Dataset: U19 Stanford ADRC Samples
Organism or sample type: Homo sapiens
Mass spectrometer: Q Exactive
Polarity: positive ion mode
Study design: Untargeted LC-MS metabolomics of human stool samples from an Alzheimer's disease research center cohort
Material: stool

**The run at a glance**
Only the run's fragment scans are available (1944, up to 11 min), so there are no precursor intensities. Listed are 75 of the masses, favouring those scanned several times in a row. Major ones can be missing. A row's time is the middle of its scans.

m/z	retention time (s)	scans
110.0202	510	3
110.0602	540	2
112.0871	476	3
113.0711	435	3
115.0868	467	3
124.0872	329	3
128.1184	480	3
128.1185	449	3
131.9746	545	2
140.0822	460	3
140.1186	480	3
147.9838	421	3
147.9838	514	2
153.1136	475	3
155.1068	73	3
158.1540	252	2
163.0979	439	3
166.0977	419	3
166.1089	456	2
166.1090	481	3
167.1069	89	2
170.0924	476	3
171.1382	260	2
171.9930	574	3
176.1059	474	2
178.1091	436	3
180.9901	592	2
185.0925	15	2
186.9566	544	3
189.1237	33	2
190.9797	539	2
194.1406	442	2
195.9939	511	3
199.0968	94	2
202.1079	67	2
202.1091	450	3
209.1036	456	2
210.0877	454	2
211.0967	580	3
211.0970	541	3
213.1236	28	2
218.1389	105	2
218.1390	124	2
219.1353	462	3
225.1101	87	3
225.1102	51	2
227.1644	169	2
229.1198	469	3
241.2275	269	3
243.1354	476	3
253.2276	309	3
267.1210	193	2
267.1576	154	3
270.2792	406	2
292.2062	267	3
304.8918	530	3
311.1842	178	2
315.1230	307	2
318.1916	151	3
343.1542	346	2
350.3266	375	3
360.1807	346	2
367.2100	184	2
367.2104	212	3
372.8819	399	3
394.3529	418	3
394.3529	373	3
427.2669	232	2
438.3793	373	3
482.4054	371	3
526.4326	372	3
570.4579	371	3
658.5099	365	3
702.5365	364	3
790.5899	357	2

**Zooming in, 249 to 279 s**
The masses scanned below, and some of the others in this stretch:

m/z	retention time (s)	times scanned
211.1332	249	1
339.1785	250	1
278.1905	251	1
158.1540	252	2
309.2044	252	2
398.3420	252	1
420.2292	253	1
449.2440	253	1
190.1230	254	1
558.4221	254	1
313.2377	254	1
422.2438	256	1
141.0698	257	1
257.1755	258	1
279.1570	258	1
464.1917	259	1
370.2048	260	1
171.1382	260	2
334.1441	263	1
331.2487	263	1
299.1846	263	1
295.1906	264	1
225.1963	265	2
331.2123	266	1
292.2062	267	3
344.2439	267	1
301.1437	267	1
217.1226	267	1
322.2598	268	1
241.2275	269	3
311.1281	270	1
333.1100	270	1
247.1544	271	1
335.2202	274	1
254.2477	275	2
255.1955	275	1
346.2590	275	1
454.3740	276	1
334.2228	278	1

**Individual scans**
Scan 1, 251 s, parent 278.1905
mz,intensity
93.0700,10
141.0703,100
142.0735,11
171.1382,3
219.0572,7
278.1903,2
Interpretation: Composition C20H24N+; not identified further. (p = 1.00). Likely class: Naphthalenes.
Annotated peaks:
- m/z 93.0700 C7H9+
- m/z 141.0703 C11H9+
- m/z 278.1903 precursor

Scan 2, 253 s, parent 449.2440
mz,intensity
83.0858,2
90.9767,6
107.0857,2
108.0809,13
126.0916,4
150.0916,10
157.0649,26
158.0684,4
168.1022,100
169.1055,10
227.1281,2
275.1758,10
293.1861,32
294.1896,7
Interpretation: Ion formula probably C27H33N2O4+. (p = 0.61).
Annotated peaks:
- m/z 108.0809 C7H10N+
- m/z 150.0916 C9H12NO+
- m/z 157.0649 C11H9O+
- m/z 168.1022 C9H14NO2+
- m/z 275.1758 C16H23N2O2+
- m/z 293.1861 C16H25N2O3+

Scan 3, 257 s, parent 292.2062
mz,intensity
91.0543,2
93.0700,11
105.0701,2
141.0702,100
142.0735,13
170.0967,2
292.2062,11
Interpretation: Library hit: Terbinafine; C21H25N; [M+H]+; CN(CC=CC#CC(C)(C)C)Cc1cccc2ccccc12. Isomers are not excluded. Belongs to Benzenoids > Naphthalenes.
Annotated peaks:
- m/z 91.0543 C7H7+ benzyl/tropylium
- m/z 93.0700 C7H9+
- m/z 105.0701 C8H9+
- m/z 141.0702 C11H9+ (piece *Cc1cccc2ccccc12)
- m/z 170.0967 C12H12N+ (piece *N(C)Cc1cccc2ccccc12)
- m/z 292.2062 precursor

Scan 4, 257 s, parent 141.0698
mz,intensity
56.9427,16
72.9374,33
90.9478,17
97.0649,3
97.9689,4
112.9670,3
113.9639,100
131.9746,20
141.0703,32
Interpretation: Composition C11H9+; not identified further. May be an in-source fragment. Some main peaks are unassigned, so the spectrum may be mixed.

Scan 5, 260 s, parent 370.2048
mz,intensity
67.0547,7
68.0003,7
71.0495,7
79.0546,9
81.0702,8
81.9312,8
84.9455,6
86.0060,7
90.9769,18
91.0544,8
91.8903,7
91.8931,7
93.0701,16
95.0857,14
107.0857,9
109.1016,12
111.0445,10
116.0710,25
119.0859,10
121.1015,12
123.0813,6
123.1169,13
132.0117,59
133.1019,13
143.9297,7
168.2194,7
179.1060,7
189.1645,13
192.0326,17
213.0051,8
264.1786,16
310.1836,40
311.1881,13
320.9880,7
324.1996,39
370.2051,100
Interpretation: Likely formula C19H31NO4S ([M+H]+, ion C19H32NO4S+). (p = 0.83). Likely class: Carboxylic acids and derivatives.
Annotated peaks:
- m/z 67.0547 C5H7+
- m/z 71.0495 C4H7O+
- m/z 79.0546 C6H7+
- m/z 81.0702 C6H9+
- m/z 86.0060 C3H4NS+
- m/z 91.0544 C7H7+
- m/z 93.0701 C7H9+
- m/z 95.0857 C7H11+
- m/z 107.0857 C8H11+
- m/z 109.1016 C8H13+
- m/z 111.0445 C6H7O2+
- m/z 116.0710 C5H10NO2+
- m/z 119.0859 C9H11+
- m/z 121.1015 C9H13+
- m/z 123.0813 C8H11O+
- m/z 123.1169 C9H15+
- m/z 132.0117 C4H6NO2S+
- m/z 133.1019 C10H13+
- m/z 179.1060 C11H15O2+
- m/z 189.1645 C14H21+
- m/z 192.0326 C6H10NO4S+
- m/z 264.1786 C16H26NS+
- m/z 310.1836 C17H28NO2S+ (C2H4O2 lost)
- m/z 324.1996 C18H30NO2S+ (CH2O2 lost)
- m/z 370.2051 precursor

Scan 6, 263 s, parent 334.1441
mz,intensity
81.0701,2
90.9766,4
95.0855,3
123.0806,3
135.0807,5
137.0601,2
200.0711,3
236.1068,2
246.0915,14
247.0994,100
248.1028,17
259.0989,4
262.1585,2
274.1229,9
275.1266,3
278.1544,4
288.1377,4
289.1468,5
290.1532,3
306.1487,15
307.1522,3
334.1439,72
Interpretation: Ion formula probably C21H20NO3+. (p = 0.63).
Annotated peaks:
- m/z 135.0807 C9H11O+
- m/z 246.0915 C17H12NO+ (C4H8O2 lost)
- m/z 247.0994 C17H13NO+•
- m/z 274.1229 C19H16NO+ (C2H4O2 lost)
- m/z 306.1487 C20H20NO2+ (CO lost)
- m/z 334.1439 precursor

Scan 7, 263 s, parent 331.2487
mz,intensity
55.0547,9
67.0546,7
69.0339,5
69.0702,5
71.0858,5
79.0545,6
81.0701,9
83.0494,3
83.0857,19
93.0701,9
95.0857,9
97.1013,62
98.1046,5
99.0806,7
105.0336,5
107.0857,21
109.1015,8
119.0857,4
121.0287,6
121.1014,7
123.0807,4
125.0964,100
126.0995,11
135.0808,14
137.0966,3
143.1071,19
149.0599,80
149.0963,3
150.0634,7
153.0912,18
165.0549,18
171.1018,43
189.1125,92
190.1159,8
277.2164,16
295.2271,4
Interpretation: Likely formula C18H34O5 ([M+H]+, ion C18H35O5+). (p = 0.97).
Annotated peaks:
- m/z 55.0547 C4H7+
- m/z 67.0546 C5H7+
- m/z 69.0339 C4H5O+
- m/z 69.0702 C5H9+
- m/z 71.0858 C5H11+
- m/z 79.0545 C6H7+
- m/z 81.0701 C6H9+
- m/z 83.0857 C6H11+
- m/z 93.0701 C7H9+
- m/z 95.0857 C7H11+
- m/z 97.1013 C7H13+
- m/z 99.0806 C6H11O+
- m/z 105.0336 C7H5O+
- m/z 107.0857 C8H11+
- m/z 109.1015 C8H13+
- m/z 121.0287 C7H5O2+
- m/z 121.1014 C9H13+
- m/z 123.0807 C8H11O+
- m/z 125.0964 C8H13O+
- m/z 135.0808 C9H11O+
- m/z 143.1071 C8H15O2+
- m/z 149.0599 C9H9O2+
- m/z 153.0912 C9H13O2+
- m/z 171.1018 C9H15O3+
- m/z 189.1125 C9H17O4+
- m/z 277.2164 C18H29O2+ (3 H2O lost)
- m/z 295.2271 C18H31O3+ (2 H2O lost)

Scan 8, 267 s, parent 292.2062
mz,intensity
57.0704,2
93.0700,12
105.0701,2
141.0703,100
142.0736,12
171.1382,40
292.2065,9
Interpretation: Composition C21H26N+; not identified further. (p = 1.00). Likely class: Naphthalenes.
Annotated peaks:
- m/z 93.0700 C7H9+
- m/z 141.0703 C11H9+
- m/z 292.2065 precursor

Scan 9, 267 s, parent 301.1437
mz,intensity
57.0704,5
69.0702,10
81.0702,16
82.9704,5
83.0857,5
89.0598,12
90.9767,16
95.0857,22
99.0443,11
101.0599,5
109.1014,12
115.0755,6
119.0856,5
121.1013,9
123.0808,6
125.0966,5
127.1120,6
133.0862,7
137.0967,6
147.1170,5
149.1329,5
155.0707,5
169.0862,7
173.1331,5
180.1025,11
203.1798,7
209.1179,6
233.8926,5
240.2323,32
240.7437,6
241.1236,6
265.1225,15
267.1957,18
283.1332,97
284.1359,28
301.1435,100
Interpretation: Composition C18H21O4+; not identified further. (p = 0.94).
Annotated peaks:
- m/z 57.0704 C4H9+
- m/z 69.0702 C5H9+
- m/z 81.0702 C6H9+
- m/z 83.0857 C6H11+
- m/z 95.0857 C7H11+
- m/z 99.0443 C5H7O2+
- m/z 101.0599 C5H9O2+
- m/z 109.1014 C8H13+
- m/z 115.0755 C6H11O2+
- m/z 119.0856 C9H11+
- m/z 121.1013 C9H13+
- m/z 123.0808 C8H11O+
- m/z 125.0966 C8H13O+
- m/z 127.1120 C8H15O+
- m/z 137.0967 C9H13O+
- m/z 147.1170 C11H15+
- m/z 149.1329 C11H17+
- m/z 155.0707 C8H11O3+
- m/z 169.0862 C9H13O3+
- m/z 173.1331 C13H17+
- m/z 209.1179 C12H17O3+ (C6H4O lost)
- m/z 241.1236 C16H17O2+ (C2H4O2 lost)
- m/z 265.1225 C18H17O2+ (2 H2O lost)
- m/z 283.1332 C18H19O3+ (H2O lost)
- m/z 301.1435 precursor

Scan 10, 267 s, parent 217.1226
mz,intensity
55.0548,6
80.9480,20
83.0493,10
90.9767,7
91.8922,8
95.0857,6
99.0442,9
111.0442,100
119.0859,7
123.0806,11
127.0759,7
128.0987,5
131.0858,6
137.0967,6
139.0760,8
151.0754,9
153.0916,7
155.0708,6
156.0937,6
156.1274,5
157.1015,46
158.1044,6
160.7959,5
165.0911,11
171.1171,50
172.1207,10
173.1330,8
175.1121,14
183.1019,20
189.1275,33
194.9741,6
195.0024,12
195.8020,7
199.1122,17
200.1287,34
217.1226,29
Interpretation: Composition C14H17O2+; not identified further. (p = 1.00).
Annotated peaks:
- m/z 55.0548 C4H7+
- m/z 83.0493 C5H7O+
- m/z 95.0857 C7H11+
- m/z 99.0442 C5H7O2+
- m/z 111.0442 C6H7O2+
- m/z 119.0859 C9H11+ (C5H6O2 lost)
- m/z 123.0806 C8H11O+ (C6H6O lost)
- m/z 127.0759 C7H11O2+ (C7H6 lost)
- m/z 131.0858 C10H11+ (C4H6O2 lost)
- m/z 137.0967 C9H13O+ (C5H4O lost)
- m/z 139.0760 C8H11O2+ (C6H6 lost)
- m/z 151.0754 C9H11O2+ (C5H6 lost)
- m/z 153.0916 C9H13O2+ (C5H4 lost)
- m/z 157.1015 C12H13+ (C2H4O2 lost)
- m/z 165.0911 C10H13O2+ (C4H4 lost)
- m/z 171.1171 C13H15+ (CH2O2 lost)
- m/z 173.1330 C13H17+ (CO2 lost)
- m/z 175.1121 C12H15O+ (C2H2O lost)
- m/z 189.1275 C13H17O+ (CO lost)
- m/z 199.1122 C14H15O+ (H2O lost)
- m/z 217.1226 precursor

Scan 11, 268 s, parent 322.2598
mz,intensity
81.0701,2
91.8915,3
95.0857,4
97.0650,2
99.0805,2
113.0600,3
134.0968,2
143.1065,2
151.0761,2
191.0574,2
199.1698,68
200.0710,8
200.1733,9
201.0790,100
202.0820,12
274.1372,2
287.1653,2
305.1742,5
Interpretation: Composition C16H36NO5+; not identified further. A better scan would help confirm this. Some main peaks are unassigned, so the spectrum may be mixed.

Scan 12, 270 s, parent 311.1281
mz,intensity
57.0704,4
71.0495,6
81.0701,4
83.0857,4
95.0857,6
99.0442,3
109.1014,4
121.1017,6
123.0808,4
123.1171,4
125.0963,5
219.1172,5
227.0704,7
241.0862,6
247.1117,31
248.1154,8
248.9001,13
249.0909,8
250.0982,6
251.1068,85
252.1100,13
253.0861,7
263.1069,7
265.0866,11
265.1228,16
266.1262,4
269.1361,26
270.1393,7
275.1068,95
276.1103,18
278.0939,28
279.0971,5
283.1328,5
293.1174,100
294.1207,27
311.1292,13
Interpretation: Composition C19H19O4+; not identified further. (p = 1.00).
Annotated peaks:
- m/z 57.0704 C4H9+
- m/z 71.0495 C4H7O+
- m/z 81.0701 C6H9+
- m/z 83.0857 C6H11+
- m/z 95.0857 C7H11+
- m/z 121.1017 C9H13+
- m/z 123.0808 C8H11O+
- m/z 125.0963 C8H13O+
- m/z 219.1172 C17H15+ (C2H4O4 lost)
- m/z 227.0704 C14H11O3+ (C5H8O lost)
- m/z 241.0862 C15H13O3+ (C4H6O lost)
- m/z 247.1117 C18H15O+ (CH2O2 + H2O lost)
- m/z 249.0909 C17H13O2+ (C2H6O2 lost)
- m/z 251.1068 C17H15O2+ (C2H4O2 lost)
- m/z 253.0861 C16H13O3+ (C3H6O lost)
- m/z 263.1069 C18H15O2+ (CH4O2 lost)
- m/z 265.0866 C17H13O3+ (C2H6O lost)
- m/z 265.1228 C18H17O2+ (CH2O2 lost)
- m/z 275.1068 C19H15O2+ (2 H2O lost)
- m/z 278.0939 C18H14O3+•
- m/z 283.1328 C18H19O3+ (CO lost)
- m/z 293.1174 C19H17O3+ (H2O lost)
- m/z 311.1292 precursor

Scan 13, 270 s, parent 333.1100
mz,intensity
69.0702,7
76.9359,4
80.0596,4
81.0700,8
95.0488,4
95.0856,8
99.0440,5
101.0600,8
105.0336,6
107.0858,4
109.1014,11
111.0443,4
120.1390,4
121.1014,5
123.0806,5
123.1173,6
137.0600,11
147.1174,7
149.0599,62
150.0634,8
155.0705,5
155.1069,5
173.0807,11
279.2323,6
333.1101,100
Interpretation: Likely formula C19H18O4 ([M+Na]+, ion C19H18NaO4+). Another ion of the same compound would help confirm this. (p = 0.77).
Annotated peaks:
- m/z 69.0702 C5H9+
- m/z 81.0700 C6H9+
- m/z 95.0488 C6H7O+
- m/z 95.0856 C7H11+
- m/z 99.0440 C5H7O2+
- m/z 101.0600 C5H9O2+
- m/z 105.0336 C7H5O+
- m/z 107.0858 C8H11+
- m/z 109.1014 C8H13+
- m/z 111.0443 C6H7O2+
- m/z 121.1014 C9H13+
- m/z 123.0806 C8H11O+
- m/z 137.0600 C8H9O2+
- m/z 147.1174 C11H15+
- m/z 149.0599 C9H9O2+
- m/z 155.0705 C8H11O3+
- m/z 173.0807 C8H13O4+
- m/z 333.1101 precursor

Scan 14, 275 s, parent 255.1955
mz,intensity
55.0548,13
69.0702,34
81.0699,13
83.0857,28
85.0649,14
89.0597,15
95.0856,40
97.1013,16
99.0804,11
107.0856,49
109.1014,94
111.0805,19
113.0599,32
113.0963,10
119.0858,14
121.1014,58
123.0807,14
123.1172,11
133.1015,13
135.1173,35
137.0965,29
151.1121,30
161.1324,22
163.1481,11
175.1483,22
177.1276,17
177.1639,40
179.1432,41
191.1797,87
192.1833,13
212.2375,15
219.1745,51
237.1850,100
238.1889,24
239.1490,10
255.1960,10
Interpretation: Composition C15H27O3+; not identified further. (p = 1.00).
Annotated peaks:
- m/z 55.0548 C4H7+
- m/z 69.0702 C5H9+
- m/z 81.0699 C6H9+
- m/z 83.0857 C6H11+
- m/z 85.0649 C5H9O+
- m/z 95.0856 C7H11+
- m/z 97.1013 C7H13+
- m/z 99.0804 C6H11O+
- m/z 107.0856 C8H11+
- m/z 109.1014 C8H13+
- m/z 111.0805 C7H11O+
- m/z 113.0599 C6H9O2+
- m/z 113.0963 C7H13O+
- m/z 119.0858 C9H11+
- m/z 121.1014 C9H13+
- m/z 123.0807 C8H11O+
- m/z 123.1172 C9H15+
- m/z 133.1015 C10H13+
- m/z 135.1173 C10H15+
- m/z 137.0965 C9H13O+
- m/z 151.1121 C10H15O+
- m/z 161.1324 C12H17+
- m/z 163.1481 C12H19+ (C3H8O3 lost)
- m/z 175.1483 C13H19+
- m/z 177.1276 C12H17O+
- m/z 177.1639 C13H21+ (C2H6O3 lost)
- m/z 179.1432 C12H19O+ (C3H8O2 lost)
- m/z 191.1797 C14H23+ (CH2O2 + H2O lost)
- m/z 219.1745 C15H23O+ (2 H2O lost)
- m/z 237.1850 C15H25O2+ (H2O lost)
- m/z 255.1960 precursor

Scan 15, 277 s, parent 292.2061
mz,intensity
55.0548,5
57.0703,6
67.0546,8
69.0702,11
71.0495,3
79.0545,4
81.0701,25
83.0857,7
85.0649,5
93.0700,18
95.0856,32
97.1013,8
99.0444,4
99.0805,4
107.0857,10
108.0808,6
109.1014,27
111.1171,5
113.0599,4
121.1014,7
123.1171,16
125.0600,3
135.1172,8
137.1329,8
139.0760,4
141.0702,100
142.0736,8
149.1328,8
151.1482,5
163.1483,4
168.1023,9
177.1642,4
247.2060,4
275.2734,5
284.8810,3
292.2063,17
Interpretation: Composition C21H26N+; not identified further. (p = 1.00). Likely class: Naphthalenes.
Annotated peaks:
- m/z 55.0548 C4H7+
- m/z 57.0703 C4H9+
- m/z 67.0546 C5H7+
- m/z 69.0702 C5H9+
- m/z 79.0545 C6H7+
- m/z 81.0701 C6H9+
- m/z 83.0857 C6H11+
- m/z 93.0700 C7H9+
- m/z 95.0856 C7H11+
- m/z 97.1013 C7H13+
- m/z 107.0857 C8H11+
- m/z 108.0808 C7H10N+
- m/z 109.1014 C8H13+
- m/z 111.1171 C8H15+
- m/z 121.1014 C9H13+
- m/z 123.1171 C9H15+
- m/z 135.1172 C10H15+
- m/z 137.1329 C10H17+
- m/z 141.0702 C11H9+
- m/z 149.1328 C11H17+
- m/z 151.1482 C11H19+
- m/z 177.1642 C13H21+
- m/z 292.2063 precursor

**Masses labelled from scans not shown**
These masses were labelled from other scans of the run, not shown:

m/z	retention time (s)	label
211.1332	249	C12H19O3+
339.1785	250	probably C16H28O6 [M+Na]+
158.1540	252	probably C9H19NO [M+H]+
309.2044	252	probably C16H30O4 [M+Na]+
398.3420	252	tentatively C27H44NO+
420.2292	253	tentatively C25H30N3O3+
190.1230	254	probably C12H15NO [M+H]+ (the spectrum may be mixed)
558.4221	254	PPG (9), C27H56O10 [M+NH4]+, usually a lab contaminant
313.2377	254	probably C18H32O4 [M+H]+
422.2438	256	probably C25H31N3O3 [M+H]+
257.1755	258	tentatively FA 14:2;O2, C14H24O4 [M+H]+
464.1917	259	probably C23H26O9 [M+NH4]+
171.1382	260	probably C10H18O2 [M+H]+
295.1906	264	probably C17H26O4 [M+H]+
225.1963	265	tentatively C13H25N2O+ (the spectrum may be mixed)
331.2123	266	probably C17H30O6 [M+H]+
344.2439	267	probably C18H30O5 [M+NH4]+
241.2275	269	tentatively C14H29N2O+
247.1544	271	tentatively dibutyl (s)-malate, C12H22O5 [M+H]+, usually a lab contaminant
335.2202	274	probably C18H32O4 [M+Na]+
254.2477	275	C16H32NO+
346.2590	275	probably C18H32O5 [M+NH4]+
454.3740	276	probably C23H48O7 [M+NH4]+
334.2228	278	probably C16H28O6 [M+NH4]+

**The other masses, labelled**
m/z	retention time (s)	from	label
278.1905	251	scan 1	C20H24N+
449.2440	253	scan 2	tentatively C27H33N2O4+
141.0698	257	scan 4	probably C11H9+ (the spectrum may be mixed)
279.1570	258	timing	probably [M+Na]+ of the molecule that gives 257.1755 (tentatively FA 14:2;O2)
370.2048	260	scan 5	probably C19H31NO4S [M+H]+
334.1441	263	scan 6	tentatively C21H20NO3+
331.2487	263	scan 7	probably C18H34O5 [M+H]+
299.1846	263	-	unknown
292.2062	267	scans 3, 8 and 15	putatively Terbinafine, C21H25N [M+H]+
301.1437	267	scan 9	C18H21O4+
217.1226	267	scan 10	C14H17O2+
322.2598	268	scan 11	probably C16H36NO5+ (the spectrum may be mixed)
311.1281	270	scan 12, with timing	probably [M+H]+ of the molecule that gives 333.1100 (C19H18O4)
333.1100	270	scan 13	probably C19H18O4 [M+Na]+
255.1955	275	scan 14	C15H27O3+

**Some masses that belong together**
- At 258 s, 2 masses probably come from one molecule, tentatively FA 14:2;O2 (C14H24O4): 257.1755 [M+H]+ and 279.1570 [M+Na]+.
- At 270 s, 2 masses probably come from one molecule, C19H18O4: 333.1100 [M+Na]+ and 311.1281 [M+H]+.